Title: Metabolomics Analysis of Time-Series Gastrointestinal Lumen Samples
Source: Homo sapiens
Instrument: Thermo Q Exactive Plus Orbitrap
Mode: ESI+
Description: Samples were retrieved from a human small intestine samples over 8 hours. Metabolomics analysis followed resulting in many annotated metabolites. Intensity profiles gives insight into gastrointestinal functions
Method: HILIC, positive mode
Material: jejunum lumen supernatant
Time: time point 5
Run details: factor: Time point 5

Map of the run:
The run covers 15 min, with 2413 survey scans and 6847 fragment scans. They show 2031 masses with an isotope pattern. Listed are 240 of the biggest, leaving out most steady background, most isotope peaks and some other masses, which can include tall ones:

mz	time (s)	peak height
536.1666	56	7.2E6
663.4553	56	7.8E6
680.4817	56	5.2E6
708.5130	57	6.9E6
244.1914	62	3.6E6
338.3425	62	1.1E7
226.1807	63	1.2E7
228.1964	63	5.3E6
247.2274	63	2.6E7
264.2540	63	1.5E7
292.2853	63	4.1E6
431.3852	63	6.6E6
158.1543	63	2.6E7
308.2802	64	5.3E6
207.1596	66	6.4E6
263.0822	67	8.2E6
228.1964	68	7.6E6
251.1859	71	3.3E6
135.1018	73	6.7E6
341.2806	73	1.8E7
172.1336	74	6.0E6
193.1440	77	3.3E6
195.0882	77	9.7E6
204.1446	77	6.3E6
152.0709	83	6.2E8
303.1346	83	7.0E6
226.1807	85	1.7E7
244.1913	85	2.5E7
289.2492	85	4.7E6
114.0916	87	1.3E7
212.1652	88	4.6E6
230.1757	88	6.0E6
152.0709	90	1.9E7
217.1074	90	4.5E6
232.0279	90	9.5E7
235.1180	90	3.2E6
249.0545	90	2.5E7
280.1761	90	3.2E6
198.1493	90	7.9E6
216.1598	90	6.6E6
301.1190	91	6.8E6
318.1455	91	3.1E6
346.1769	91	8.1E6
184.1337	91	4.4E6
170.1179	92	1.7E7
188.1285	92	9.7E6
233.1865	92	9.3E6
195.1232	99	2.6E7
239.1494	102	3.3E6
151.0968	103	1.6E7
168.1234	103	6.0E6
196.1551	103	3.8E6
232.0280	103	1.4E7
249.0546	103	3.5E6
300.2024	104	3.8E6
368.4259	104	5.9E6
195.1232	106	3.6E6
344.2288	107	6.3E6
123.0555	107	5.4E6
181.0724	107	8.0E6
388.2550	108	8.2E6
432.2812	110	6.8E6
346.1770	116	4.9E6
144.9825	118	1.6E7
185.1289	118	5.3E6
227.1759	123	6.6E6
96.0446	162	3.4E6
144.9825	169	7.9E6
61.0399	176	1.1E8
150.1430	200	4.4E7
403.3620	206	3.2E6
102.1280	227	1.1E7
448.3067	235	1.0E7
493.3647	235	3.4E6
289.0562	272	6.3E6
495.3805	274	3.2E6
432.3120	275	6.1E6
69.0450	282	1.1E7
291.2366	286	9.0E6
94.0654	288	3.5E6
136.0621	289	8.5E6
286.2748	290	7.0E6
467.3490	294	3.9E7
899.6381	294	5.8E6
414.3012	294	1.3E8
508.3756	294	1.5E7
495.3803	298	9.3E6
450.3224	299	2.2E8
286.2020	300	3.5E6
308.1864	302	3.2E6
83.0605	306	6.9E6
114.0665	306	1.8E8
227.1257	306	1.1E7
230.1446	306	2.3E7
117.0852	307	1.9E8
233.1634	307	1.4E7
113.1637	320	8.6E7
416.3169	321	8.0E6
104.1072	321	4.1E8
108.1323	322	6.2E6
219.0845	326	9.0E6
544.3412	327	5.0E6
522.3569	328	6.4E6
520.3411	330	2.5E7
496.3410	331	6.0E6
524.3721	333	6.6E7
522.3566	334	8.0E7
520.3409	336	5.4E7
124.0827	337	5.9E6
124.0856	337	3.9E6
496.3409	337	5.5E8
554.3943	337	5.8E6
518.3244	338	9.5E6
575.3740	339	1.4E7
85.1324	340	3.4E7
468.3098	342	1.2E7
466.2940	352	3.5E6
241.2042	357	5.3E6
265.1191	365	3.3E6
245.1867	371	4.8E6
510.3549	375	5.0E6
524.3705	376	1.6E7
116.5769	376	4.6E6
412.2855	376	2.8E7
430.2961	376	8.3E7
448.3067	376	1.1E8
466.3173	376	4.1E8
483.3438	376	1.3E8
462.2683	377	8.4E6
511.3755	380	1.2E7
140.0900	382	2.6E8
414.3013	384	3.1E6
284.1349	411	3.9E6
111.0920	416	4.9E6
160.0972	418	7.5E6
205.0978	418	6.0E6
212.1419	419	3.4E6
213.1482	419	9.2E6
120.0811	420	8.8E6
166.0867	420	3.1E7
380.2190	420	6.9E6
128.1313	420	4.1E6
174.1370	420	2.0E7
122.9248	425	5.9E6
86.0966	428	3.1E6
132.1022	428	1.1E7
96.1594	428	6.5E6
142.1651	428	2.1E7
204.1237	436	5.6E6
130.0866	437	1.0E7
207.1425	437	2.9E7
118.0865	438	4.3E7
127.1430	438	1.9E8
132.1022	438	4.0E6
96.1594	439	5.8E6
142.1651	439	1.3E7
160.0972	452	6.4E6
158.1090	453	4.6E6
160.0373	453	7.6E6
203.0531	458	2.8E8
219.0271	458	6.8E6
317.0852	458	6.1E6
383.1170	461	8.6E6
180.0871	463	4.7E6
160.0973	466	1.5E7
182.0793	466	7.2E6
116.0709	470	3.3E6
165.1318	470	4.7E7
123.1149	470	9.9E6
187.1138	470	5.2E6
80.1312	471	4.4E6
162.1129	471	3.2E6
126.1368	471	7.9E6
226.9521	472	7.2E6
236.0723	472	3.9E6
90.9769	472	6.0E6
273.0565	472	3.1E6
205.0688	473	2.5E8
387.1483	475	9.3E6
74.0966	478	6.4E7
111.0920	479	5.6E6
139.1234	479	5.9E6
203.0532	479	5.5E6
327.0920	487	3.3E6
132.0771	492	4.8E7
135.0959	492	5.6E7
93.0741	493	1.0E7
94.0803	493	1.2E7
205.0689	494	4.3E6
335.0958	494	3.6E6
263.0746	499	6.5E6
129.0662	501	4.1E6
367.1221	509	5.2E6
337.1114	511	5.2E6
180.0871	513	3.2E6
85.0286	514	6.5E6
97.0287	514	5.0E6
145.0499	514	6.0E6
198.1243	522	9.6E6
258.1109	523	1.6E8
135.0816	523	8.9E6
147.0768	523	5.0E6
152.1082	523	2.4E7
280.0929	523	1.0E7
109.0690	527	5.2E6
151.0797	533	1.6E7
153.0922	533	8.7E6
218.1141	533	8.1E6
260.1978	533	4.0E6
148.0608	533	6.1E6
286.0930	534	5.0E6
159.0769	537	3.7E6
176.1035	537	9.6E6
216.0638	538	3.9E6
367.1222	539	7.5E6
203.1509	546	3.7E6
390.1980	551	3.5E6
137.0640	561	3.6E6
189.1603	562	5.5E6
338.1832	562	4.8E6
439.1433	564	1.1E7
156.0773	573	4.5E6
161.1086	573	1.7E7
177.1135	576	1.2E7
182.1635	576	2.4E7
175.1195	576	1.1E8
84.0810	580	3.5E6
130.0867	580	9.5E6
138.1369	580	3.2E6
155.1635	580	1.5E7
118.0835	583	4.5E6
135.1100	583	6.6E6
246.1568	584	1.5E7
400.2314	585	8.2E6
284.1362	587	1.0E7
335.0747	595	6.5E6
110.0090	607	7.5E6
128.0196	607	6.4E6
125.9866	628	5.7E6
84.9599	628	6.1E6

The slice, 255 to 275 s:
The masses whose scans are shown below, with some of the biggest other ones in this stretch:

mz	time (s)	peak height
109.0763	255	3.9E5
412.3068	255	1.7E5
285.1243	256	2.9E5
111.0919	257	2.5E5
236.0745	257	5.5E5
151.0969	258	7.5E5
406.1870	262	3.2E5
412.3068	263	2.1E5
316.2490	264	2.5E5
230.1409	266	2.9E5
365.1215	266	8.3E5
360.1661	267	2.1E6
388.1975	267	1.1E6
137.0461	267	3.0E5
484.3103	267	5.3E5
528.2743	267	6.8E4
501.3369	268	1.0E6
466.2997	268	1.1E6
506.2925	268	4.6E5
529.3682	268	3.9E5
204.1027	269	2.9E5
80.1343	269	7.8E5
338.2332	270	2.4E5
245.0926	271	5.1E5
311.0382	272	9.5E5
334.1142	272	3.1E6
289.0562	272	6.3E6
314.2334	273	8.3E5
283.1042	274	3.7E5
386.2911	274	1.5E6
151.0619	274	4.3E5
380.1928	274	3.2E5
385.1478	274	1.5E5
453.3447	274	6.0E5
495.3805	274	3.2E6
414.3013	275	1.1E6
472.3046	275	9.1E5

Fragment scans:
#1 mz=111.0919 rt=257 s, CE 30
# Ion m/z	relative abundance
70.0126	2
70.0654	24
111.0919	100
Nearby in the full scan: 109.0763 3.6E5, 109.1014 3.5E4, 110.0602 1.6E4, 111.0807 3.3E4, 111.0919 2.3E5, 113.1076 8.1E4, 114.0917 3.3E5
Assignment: Ion formula C6H11N2+; adduct and structure open. A better scan would help confirm this. (p = 0.98).
Peaks: 70.0654: C4H8N+; 111.0919: precursor

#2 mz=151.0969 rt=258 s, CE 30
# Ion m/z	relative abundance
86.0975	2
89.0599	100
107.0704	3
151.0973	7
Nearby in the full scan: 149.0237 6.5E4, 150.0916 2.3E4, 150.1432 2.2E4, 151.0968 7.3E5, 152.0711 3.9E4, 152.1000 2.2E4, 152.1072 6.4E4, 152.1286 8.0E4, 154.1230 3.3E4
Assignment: Ion C6H15O4+, likely [M+H]+ of C6H14O4; structure open. (p = 0.77).
Candidates for C6H14O4 [M+H]+, with the chance of each: Triethylene glycol, OCCOCCOCCO 0.41; other 0.59
Peaks: 89.0599: C4H9O2+; 151.0973: precursor

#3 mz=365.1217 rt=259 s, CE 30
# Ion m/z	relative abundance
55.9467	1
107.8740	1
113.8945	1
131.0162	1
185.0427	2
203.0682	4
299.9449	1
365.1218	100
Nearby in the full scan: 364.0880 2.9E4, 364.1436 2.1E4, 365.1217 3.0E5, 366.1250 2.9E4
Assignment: Tentative composition C16H22NaO8+. (p = 0.88).
Peaks: 185.0427: C6H10NaO5+; 203.0682: C10H12NaO3+; 365.1218: precursor

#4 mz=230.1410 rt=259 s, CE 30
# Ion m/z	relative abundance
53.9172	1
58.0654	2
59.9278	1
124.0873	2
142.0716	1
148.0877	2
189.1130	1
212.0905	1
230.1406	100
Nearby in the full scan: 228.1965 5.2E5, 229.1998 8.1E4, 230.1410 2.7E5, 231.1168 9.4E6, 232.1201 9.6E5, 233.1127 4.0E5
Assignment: Ion formula C12H16N5+; adduct and structure open. A better scan would help confirm this. (p = 0.98).
Peaks: 58.0654: C3H8N+; 124.0873: C6H10N3+; 148.0877: C8H10N3+; 189.1130: C10H13N4+; 230.1406: precursor

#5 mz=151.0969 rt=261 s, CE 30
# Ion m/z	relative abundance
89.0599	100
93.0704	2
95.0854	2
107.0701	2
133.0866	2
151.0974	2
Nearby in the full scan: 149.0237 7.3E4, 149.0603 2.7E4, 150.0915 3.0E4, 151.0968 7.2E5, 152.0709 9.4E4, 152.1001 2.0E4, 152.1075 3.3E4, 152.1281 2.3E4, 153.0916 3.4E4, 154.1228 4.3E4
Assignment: [M+H]+ of C6H14O4, probably Triethylene glycol, OCCOCCOCCO. (p = 0.81). Class: Organooxygen compounds.
Candidates for C6H14O4 [M+H]+, with the chance of each: Triethylene glycol, OCCOCCOCCO 0.81; other 0.19
Peaks: 89.0599: C4H9O2+; 151.0974: precursor

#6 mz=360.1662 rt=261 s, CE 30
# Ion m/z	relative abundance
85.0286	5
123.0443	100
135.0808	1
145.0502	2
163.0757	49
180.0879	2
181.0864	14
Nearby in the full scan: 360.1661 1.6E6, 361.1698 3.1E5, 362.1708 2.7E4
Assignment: Ion C16H26NO8+, likely [M+NH4]+ of C16H22O8; structure open. (p = 1.00). Class: Organooxygen compounds.
Candidates for C16H22O8 [M+NH4]+, with the chance of each: Myzodendrone, CC(=O)CCc1ccc(O)c(OC2OC(CO)C(O)C(O)C2O)c1 0.16; CC(=O)CCc1ccc(OC2OC(CO)C(O)C(O)C2O)c(O)c1 0.08; other 0.76
Peaks: 85.0286: C4H5O2+; 123.0443: C7H7O2+; 163.0757: C10H11O2+; 181.0864: C10H13O3+

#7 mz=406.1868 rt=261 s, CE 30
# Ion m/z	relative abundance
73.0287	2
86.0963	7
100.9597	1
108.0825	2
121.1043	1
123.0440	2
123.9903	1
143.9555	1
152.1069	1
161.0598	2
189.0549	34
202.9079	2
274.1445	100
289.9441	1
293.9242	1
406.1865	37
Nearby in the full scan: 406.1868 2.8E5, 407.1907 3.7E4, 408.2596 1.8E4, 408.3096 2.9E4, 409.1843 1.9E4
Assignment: Ion C21H28NO7+, likely [M+H]+ of C21H27NO7; structure open. (p = 0.97).
Candidates for C21H27NO7 [M+H]+, with the chance of each: O=C(C=CC=Cc1ccc(OC2OCC(O)C(O)C2O)c(O)c1)N1CCCCC1 (in silico) 0.09; O=C(C=CC=Cc1ccc(O)c(OC2OCC(O)C(O)C2O)c1)N1CCCCC1 (in silico) 0.08; other 0.83
Peaks: 86.0963: C5H12N+; 189.0549: C11H9O3+; 274.1445: C16H20NO3+; 406.1865: precursor

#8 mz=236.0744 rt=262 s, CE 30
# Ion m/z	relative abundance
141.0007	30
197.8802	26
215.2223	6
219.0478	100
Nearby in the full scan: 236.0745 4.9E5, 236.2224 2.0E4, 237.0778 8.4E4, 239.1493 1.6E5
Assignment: [M+NH4]+ of C12H10O2S, probably Diphenylsulfone, O=S(=O)(c1ccccc1)c1ccccc1. (p = 0.89). Class: Benzene and substituted derivatives. A better scan would help confirm this.
Candidates for C12H10O2S [M+NH4]+, with the chance of each: Diphenylsulfone, O=S(=O)(c1ccccc1)c1ccccc1 0.89; other 0.11
Peaks: 141.0007: C6H5O2S+; 219.0478: C12H11O2S+

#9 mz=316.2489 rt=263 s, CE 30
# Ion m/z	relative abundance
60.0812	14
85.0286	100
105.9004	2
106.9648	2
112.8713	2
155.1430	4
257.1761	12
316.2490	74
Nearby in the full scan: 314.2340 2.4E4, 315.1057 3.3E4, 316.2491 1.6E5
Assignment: Lipid: CAR 10:0 (C17H33NO4, [M+H]+).
Peaks: 60.0812: C3H10N+; 85.0286: C4H5O2+; 155.1430: C10H19O+; 257.1761: C14H25O4+; 316.2490: precursor

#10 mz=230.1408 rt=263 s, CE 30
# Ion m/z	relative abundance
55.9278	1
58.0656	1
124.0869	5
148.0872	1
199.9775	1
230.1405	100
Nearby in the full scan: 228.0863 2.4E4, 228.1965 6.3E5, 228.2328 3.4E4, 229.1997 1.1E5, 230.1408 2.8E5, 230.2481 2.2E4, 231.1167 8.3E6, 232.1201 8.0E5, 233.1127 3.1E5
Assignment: Ion formula C12H16N5+; adduct and structure open. A better scan would help confirm this. (p = 0.98).
Peaks: 58.0656: C3H8N+; 124.0869: C6H10N3+; 148.0872: C8H10N3+; 230.1405: precursor

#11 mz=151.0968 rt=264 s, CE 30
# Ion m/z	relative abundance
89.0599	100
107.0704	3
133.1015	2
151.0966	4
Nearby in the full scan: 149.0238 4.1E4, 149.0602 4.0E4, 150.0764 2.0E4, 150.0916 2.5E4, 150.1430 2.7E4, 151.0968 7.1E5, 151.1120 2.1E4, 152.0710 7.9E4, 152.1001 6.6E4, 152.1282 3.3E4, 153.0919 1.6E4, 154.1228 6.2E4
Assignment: Ion C6H15O4+, likely [M+H]+ of C6H14O4; structure open. (p = 0.77).
Candidates for C6H14O4 [M+H]+, with the chance of each: Triethylene glycol, OCCOCCOCCO 0.41; other 0.59
Peaks: 89.0599: C4H9O2+; 151.0966: precursor

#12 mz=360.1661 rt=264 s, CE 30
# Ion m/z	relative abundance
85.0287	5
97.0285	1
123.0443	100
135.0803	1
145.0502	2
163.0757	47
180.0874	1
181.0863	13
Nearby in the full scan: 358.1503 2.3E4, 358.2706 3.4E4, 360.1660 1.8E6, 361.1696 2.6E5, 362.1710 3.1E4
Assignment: Ion formula C16H26NO8+; adduct and structure open. (p = 1.00). Class: Organooxygen compounds.
Peaks: 85.0287: C4H5O2+; 123.0443: C7H7O2+; 163.0757: C10H11O2+; 181.0863: C10H13O3+

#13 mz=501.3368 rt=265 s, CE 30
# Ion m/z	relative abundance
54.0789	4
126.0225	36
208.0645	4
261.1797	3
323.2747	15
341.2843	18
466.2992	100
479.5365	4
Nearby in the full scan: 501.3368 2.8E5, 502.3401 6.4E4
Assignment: Tentatively Taurolithocholic acid, CC(CCC(=O)NCCS(=O)(=O)O)C1CCC2C3CCC4CC(O)CCC4(C)C3CCC12C (C26H45NO5S, [M+NH4]+). (p = 0.60). Class: Steroids and steroid derivatives.
Candidates for C26H45NO5S [M+NH4]+, with the chance of each: Taurolithocholic acid, CC(CCC(=O)NCCS(=O)(=O)O)C1CCC2C3CCC4CC(O)CCC4(C)C3CCC12C 0.60; other 0.40
Peaks: 126.0225: C2H8NO3S+; 323.2747: C24H35+; 341.2843: C24H37O+; 466.2992: C26H44NO4S+

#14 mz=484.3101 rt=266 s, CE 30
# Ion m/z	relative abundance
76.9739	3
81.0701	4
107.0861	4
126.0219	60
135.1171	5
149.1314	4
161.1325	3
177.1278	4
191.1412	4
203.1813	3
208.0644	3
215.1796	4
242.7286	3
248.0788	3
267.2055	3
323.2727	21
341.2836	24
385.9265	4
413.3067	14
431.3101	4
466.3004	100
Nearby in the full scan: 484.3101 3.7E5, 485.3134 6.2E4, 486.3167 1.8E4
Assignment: Comes out with scan 13, and together they fit one molecule, C26H45NO5S, as [M+NH4]+ there and [M+H]+ here. Neutral formula C26H45NO5S ([M+H]+); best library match Taurolithocholic acid, SMILES C12CCC(C(C)CCC(O)=NCCS(=O)(=O)O)C1(C)CCC1C2CCC2CC(O)CCC21C. Class: Lipids and lipid-like molecules > Steroids and steroid derivatives.
Peaks: 81.0701: C6H9+; 126.0219: C2H8NO3S+; 135.1171: C10H15+; 177.1278: C12H17O+; 208.0644: C7H14NO4S+; 466.3004: C26H44NO4S+

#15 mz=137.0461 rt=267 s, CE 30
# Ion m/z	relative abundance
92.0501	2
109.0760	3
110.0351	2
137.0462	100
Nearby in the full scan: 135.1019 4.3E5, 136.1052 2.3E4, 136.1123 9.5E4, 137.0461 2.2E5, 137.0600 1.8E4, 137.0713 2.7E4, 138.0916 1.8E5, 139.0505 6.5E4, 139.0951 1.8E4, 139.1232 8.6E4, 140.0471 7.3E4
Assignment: Tentative composition C5H5N4O+.

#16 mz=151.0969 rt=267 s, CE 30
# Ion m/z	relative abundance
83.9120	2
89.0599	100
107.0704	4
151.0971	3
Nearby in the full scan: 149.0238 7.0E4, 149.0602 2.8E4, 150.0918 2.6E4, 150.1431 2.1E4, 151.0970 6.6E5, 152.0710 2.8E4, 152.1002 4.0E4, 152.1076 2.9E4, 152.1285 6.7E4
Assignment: Ion C6H15O4+, likely [M+H]+ of C6H14O4; structure open. (p = 0.77).
Candidates for C6H14O4 [M+H]+, with the chance of each: Triethylene glycol, OCCOCCOCCO 0.41; other 0.59
Peaks: 89.0599: C4H9O2+; 151.0971: precursor

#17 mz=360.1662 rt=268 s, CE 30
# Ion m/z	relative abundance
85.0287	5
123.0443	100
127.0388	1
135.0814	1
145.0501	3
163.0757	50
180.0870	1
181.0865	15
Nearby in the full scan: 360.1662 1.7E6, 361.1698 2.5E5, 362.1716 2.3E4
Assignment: Ion C16H26NO8+, likely [M+NH4]+ of C16H22O8; structure open. (p = 1.00). Class: Organooxygen compounds.
Candidates for C16H22O8 [M+NH4]+, with the chance of each: Myzodendrone, CC(=O)CCc1ccc(O)c(OC2OC(CO)C(O)C(O)C2O)c1 0.16; CC(=O)CCc1ccc(OC2OC(CO)C(O)C(O)C2O)c(O)c1 0.08; other 0.76
Peaks: 85.0287: C4H5O2+; 123.0443: C7H7O2+; 163.0757: C10H11O2+; 181.0865: C10H13O3+

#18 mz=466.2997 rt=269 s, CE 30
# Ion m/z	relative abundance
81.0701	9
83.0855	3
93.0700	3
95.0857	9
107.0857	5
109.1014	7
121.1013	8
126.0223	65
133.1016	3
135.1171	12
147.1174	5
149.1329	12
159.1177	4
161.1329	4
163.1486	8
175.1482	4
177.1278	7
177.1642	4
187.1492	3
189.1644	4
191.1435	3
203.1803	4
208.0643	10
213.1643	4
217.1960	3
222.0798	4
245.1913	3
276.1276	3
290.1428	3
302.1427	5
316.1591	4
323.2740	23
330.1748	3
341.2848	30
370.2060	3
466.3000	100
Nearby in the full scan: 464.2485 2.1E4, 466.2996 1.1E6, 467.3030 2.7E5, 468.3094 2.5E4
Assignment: Comes out with scan 14, and the two masses fit one molecule, C26H45NO5S, as [M+H]+ there and [M+H-H2O]+ here. That would make the ion C26H44NO4S+.
Peaks: 81.0701: C6H9+; 93.0700: C7H9+; 95.0857: C7H11+; 107.0857: C8H11+; 109.1014: C8H13+; 121.1013: C9H13+; 126.0223: C2H8NO3S+; 133.1016: C10H13+; 135.1171: C10H15+; 147.1174: C11H15+; 149.1329: C11H17+; 159.1177: C12H15+; 161.1329: C12H17+; 163.1486: C12H19+; 175.1482: C13H19+; 177.1278: C12H17O+; 177.1642: C13H21+; 187.1492: C14H19+; 189.1644: C14H21+; 191.1435: C13H19O+; 203.1803: C15H23+; 208.0643: C7H14NO4S+; 213.1643: C16H21+; 217.1960: C16H25+; 222.0798: C8H16NO4S+; 245.1913: C17H25O+; 276.1276: C12H22NO4S+; 290.1428: C13H24NO4S+; 302.1427: C14H24NO4S+; 316.1591: C15H26NO4S+; 323.2740: C24H35+; 330.1748: C16H28NO4S+; 341.2848: C24H37O+; 370.2060: C19H32NO4S+; 466.3000: precursor

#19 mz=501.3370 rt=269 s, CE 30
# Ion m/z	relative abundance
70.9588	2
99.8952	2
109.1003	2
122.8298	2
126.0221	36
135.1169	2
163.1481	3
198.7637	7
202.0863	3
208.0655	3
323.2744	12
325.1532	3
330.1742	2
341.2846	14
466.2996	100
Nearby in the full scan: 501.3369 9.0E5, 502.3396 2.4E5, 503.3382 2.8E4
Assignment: Comes out with scan 14, and the two masses fit one molecule, C26H45NO5S, as [M+H]+ there and [M+NH4]+ here. Tentatively Taurolithocholic acid, CC(CCC(=O)NCCS(=O)(=O)O)C1CCC2C3CCC4CC(O)CCC4(C)C3CCC12C (C26H45NO5S, [M+NH4]+). (p = 0.59). Class: Steroids and steroid derivatives.
Candidates for C26H45NO5S [M+NH4]+, with the chance of each: Taurolithocholic acid, CC(CCC(=O)NCCS(=O)(=O)O)C1CCC2C3CCC4CC(O)CCC4(C)C3CCC12C 0.59; other 0.41
Peaks: 126.0221: C2H8NO3S+; 323.2744: C24H35+; 341.2846: C24H37O+; 466.2996: C26H44NO4S+

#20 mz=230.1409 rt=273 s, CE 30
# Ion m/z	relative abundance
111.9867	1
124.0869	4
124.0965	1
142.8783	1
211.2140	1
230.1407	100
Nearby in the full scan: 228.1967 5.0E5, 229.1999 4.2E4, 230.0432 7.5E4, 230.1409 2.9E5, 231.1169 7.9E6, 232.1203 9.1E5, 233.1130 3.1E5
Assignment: Ion formula C12H16N5+; adduct and structure open. A better scan would help confirm this.

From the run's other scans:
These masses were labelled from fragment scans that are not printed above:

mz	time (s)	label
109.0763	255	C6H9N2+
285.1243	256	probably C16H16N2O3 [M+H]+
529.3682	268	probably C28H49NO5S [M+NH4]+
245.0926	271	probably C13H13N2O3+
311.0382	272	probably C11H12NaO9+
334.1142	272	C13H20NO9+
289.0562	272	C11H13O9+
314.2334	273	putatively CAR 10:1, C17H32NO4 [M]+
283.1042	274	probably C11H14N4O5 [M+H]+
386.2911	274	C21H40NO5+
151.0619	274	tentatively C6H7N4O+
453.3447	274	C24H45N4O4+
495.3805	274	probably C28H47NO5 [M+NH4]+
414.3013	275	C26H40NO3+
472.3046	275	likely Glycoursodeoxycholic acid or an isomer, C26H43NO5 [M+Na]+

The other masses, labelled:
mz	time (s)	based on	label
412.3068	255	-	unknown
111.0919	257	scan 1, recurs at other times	probably C6H11N2+ (perhaps background, or a peak's tail)
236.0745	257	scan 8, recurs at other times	likely Diphenylsulfone, C12H10O2S [M+NH4]+, usually a lab contaminant (perhaps background, or a peak's tail)
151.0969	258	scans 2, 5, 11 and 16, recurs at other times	likely Triethylene glycol, C6H14O4 [M+H]+, usually a lab contaminant (perhaps background, or a peak's tail)
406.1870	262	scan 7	probably C21H27NO7 [M+H]+
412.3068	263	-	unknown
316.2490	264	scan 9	CAR 10:0, C17H33NO4 [M+H]+
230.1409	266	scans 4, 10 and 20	probably C12H16N5+
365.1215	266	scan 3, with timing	probably [M+Na]+ of the molecule that gives 360.1661 (C16H22O8)
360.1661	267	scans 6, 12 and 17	probably C16H22O8 [M+NH4]+
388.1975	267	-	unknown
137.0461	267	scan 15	tentatively C5H5N4O+
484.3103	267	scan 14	putatively Taurolithocholic acid, C26H45NO5S [M+H]+
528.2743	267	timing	probably [M+2Na-H]+ of the molecule that gives 484.3103 (putatively Taurolithocholic acid)
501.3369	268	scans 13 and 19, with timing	probably [M+NH4]+ of the molecule that gives 484.3103 (putatively Taurolithocholic acid)
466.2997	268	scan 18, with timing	probably [M+H-H2O]+ of the molecule that gives 484.3103 (putatively Taurolithocholic acid)
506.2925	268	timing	probably [M+Na]+ of the molecule that gives 484.3103 (putatively Taurolithocholic acid)
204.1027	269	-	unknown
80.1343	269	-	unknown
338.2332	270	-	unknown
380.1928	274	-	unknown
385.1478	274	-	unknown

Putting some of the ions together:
- At 267 s, 2 masses probably come from one molecule, C16H22O8: 360.1661 [M+NH4]+ and 365.1215 [M+Na]+.
- At 267 s, 5 masses probably come from one molecule, putatively Taurolithocholic acid (C26H45NO5S): 484.3103 [M+H]+, 506.2925 [M+Na]+, 501.3369 [M+NH4]+, 466.2997 [M+H-H2O]+ and 528.2743 [M+2Na-H]+.